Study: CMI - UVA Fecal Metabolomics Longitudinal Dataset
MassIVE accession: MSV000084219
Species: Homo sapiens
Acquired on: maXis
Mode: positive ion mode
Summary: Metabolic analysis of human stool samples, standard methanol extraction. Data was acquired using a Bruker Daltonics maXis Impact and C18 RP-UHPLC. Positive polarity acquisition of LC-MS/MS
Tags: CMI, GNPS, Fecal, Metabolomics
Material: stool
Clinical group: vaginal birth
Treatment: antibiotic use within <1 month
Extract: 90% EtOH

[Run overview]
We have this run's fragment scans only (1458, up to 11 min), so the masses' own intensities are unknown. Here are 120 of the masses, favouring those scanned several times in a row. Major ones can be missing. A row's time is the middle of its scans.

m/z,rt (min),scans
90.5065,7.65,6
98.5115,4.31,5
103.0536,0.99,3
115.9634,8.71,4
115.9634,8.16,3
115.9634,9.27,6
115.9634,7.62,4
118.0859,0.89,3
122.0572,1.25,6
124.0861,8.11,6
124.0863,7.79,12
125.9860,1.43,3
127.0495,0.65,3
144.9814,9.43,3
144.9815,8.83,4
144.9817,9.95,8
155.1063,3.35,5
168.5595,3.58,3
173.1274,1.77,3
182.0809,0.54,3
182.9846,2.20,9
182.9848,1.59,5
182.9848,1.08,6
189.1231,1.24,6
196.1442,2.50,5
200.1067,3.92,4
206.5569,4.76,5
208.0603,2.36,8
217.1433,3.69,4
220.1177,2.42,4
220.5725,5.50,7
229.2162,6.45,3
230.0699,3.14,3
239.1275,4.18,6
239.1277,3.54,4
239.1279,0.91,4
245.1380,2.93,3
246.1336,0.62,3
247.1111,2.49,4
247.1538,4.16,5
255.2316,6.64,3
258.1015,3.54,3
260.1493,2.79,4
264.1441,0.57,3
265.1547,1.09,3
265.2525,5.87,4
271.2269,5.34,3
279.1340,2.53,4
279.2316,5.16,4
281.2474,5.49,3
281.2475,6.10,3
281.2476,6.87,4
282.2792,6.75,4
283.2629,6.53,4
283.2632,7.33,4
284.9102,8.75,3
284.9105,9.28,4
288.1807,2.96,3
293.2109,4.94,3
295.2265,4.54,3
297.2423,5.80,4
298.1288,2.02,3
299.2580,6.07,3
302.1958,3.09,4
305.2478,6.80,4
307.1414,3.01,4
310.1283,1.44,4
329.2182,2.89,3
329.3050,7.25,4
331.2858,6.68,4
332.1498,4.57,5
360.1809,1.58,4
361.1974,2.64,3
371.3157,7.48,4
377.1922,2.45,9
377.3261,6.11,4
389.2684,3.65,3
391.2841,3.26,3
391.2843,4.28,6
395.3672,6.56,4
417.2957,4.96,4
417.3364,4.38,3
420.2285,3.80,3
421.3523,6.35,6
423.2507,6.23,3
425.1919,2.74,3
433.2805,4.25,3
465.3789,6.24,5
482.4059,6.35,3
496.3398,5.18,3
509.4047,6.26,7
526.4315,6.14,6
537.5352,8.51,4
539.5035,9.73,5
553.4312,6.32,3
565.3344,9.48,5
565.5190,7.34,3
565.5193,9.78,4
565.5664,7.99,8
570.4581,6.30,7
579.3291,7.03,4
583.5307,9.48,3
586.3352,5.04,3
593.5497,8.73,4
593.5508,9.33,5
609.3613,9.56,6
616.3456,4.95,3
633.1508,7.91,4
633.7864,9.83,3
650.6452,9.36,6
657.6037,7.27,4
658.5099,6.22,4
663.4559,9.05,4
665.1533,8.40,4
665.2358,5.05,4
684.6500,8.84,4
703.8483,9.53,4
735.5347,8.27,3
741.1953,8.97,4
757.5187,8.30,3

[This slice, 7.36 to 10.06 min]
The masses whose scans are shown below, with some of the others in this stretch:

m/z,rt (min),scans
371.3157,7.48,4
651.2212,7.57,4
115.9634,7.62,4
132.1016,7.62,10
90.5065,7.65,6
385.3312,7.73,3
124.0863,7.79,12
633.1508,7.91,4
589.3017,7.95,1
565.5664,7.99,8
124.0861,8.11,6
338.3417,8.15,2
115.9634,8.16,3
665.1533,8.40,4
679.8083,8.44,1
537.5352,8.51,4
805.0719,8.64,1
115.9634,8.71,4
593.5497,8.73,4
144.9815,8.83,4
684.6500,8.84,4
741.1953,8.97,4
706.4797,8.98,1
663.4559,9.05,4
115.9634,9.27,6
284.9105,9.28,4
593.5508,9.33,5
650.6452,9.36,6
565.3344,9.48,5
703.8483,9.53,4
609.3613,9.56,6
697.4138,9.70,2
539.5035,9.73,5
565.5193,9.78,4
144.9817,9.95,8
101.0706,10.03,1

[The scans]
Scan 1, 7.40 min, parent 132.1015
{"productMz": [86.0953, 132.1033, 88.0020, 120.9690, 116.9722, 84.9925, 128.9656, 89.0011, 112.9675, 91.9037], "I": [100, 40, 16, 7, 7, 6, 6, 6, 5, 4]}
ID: Ion formula C6H14NO2+; adduct and structure open. Possibly formed in the source. Estimated probability 1.00.
Assigned peaks:
- m/z 86.0953 C5H12N+ (CH2O2 lost)

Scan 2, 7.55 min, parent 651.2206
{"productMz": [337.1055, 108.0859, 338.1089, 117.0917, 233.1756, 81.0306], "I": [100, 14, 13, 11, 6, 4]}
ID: Ion formula C36H36NaO10+; adduct and structure open. Estimated probability 0.96.
Assigned peaks:
- m/z 81.0306 C3H6NaO+
- m/z 337.1055 C20H17O5+

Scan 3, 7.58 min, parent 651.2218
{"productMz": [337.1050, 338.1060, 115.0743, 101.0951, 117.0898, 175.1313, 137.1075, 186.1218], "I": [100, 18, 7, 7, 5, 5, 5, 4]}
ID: Ion formula C36H36NaO10+; adduct and structure open. Estimated probability 0.97.
Assigned peaks:
- m/z 101.0951 C6H13O+
- m/z 115.0743 C6H11O2+
- m/z 117.0898 C6H13O2+
- m/z 175.1313 C9H19O3+
- m/z 337.1050 C20H17O5+

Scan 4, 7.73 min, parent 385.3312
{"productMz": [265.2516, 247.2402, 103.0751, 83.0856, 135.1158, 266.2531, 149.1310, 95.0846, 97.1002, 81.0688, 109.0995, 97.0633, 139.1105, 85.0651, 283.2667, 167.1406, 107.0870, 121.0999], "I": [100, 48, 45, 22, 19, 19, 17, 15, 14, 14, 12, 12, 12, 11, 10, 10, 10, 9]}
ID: Likely formula C23H44O4 ([M+H]+, ion C23H45O4+). Estimated probability 0.95.
Chance of each structure for C23H44O4 [M+H]+:
- 9-pentanoyloxyoctadecanoic acid, CCCCCCCCCC(CCCCCCCC(=O)O)OC(=O)CCCC, p=0.20
- 12-pentanoyloxyoctadecanoic acid, CCCCCCC(CCCCCCCCCCC(=O)O)OC(=O)CCCC, p=0.08
- 12-(3-methylbutanoyloxy)octadecanoic acid, CCCCCCC(CCCCCCCCCCC(=O)O)OC(=O)CC(C)C, p=0.05
- 12-(oxan-2-yloxy)octadecanoic acid, CCCCCCC(CCCCCCCCCCC(=O)O)OC1CCCCO1, p=0.04
- not listed, p=0.63
Assigned peaks:
- m/z 81.0688 C6H9+
- m/z 83.0856 C6H11+
- m/z 85.0651 C5H9O+
- m/z 95.0846 C7H11+
- m/z 97.1002 C7H13+
- m/z 103.0751 C5H11O2+
- m/z 121.0999 C9H13+
- m/z 135.1158 C10H15+
- m/z 139.1105 C9H15O+
- m/z 149.1310 C11H17+
- m/z 265.2516 C18H33O+

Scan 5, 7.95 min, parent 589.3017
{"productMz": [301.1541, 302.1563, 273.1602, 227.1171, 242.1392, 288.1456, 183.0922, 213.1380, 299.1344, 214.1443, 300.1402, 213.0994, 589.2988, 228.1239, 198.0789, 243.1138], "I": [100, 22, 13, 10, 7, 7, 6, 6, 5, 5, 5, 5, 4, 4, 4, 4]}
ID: Ion formula probably C33H41N4O6+. Estimated probability 0.78.
Assigned peaks:
- m/z 213.1380 C14H17N2+
- m/z 227.1171 C14H15N2O+
- m/z 299.1344 C12H19N4O5+
- m/z 301.1541 C17H21N2O3+
- m/z 589.2988 C33H41N4O6+ (precursor)

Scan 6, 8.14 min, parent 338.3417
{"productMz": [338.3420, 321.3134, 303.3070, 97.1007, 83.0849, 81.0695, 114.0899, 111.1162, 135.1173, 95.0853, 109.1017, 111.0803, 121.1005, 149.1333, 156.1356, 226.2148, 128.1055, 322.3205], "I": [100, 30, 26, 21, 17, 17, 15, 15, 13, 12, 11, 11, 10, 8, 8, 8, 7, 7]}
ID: Likely formula C22H43NO ([M+H]+, ion C22H44NO+). Estimated probability 0.96. Likely class: Fatty Acyls.
Assigned peaks:
- m/z 81.0695 C6H9+
- m/z 83.0849 C6H11+
- m/z 95.0853 C7H11+
- m/z 97.1007 C7H13+
- m/z 109.1017 C8H13+
- m/z 111.0803 C7H11O+
- m/z 111.1162 C8H15+
- m/z 114.0899 C6H12NO+
- m/z 121.1005 C9H13+
- m/z 128.1055 C7H14NO+
- m/z 226.2148 C14H28NO+
- m/z 321.3134 C22H41O+ (NH3 lost)
- m/z 338.3420 C22H44NO+ (precursor)

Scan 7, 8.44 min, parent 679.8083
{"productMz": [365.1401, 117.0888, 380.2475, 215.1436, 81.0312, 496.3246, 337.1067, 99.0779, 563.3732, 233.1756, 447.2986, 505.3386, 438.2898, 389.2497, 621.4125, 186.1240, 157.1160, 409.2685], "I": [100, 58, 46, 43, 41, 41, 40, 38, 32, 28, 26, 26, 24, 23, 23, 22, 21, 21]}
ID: No formula scored well. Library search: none.

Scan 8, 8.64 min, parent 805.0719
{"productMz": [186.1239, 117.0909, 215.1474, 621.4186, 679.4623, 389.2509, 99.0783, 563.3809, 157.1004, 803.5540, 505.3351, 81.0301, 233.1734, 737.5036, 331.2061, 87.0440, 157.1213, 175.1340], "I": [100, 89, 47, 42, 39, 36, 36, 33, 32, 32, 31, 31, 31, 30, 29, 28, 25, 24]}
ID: Fragments with one fitting formula: 157.1213 C9H17O2+, 157.1004 C12H13+, 117.0909 C6H13O2+, 87.0440 C4H7O2+. No formula scored well. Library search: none.

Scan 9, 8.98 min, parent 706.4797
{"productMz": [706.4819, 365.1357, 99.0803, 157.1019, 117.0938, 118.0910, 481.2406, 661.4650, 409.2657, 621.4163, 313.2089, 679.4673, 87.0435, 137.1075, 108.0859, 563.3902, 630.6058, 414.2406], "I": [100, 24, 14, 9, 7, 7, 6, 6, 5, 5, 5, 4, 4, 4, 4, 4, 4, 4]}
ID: Precursor loses HCN to 679.4673. Fragments with one fitting formula: 99.0803 C6H11O+, 87.0435 C4H7O2+. No formula scored well. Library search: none.

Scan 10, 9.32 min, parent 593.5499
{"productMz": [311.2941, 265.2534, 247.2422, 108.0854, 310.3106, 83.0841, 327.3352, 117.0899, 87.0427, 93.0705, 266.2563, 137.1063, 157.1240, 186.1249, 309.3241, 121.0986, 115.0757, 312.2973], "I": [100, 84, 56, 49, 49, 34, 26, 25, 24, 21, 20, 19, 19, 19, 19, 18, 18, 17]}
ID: Ion formula C38H73O4+; adduct and structure open. This scan alone may not settle the call.

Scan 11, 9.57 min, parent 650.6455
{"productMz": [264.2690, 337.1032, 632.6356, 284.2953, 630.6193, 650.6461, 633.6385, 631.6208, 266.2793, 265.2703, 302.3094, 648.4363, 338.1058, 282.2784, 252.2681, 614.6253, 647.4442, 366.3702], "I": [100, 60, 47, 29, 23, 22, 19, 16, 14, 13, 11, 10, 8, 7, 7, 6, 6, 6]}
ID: The fragments point to ceramide: Cer 18:1;O2/24:0, C42H83NO3, [M+H]+.
Assigned peaks:
- m/z 252.2681 C17H34N+
- m/z 282.2784 C18H36NO+
- m/z 650.6461 C42H84NO3+ (precursor)

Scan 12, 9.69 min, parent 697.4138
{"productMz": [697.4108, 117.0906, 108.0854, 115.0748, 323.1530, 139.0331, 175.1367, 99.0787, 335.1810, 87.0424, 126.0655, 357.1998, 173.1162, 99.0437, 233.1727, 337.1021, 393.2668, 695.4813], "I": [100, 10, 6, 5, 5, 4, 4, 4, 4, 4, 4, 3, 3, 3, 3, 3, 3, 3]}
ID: Fragments with one fitting formula: 173.1162 C9H17O3+, 126.0655 C5H8N3O+, 117.0906 C6H13O2+, 115.0748 C6H11O2+, 99.0437 C5H7O2+. No formula scored well. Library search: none.

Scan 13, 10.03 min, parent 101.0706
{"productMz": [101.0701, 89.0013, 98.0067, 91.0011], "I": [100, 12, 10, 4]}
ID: Ion formula probably C4H9N2O+. This scan alone may not settle the call.

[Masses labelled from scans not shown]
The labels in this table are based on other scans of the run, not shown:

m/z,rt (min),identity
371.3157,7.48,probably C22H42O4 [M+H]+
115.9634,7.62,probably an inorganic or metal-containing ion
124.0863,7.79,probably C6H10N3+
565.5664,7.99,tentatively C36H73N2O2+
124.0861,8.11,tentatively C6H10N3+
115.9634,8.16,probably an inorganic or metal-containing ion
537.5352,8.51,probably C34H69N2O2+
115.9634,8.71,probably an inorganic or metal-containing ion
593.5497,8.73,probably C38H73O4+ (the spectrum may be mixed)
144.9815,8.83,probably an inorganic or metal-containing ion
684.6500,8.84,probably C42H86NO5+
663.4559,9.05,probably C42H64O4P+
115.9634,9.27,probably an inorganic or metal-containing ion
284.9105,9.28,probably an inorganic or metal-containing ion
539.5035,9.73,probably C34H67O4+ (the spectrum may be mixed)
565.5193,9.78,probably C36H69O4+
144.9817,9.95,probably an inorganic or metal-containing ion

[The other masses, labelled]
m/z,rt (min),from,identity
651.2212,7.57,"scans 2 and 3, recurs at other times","C36H36NaO10+ (perhaps background, or a peak's tail)"
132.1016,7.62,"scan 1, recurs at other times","C6H14NO2+ (perhaps background, or a peak's tail)"
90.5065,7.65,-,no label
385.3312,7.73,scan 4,probably C23H44O4 [M+H]+
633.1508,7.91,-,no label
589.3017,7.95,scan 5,tentatively C33H41N4O6+
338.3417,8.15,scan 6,probably C22H43NO [M+H]+
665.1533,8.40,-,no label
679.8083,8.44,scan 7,no label
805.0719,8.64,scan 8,no label
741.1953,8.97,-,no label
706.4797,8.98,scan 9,no label
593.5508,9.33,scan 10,probably C38H73O4+
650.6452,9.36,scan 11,"Cer 18:1;O2/24:0, C42H83NO3 [M+H]+"
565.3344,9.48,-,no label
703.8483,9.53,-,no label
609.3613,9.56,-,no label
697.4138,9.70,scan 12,no label
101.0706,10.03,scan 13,tentatively C4H9N2O+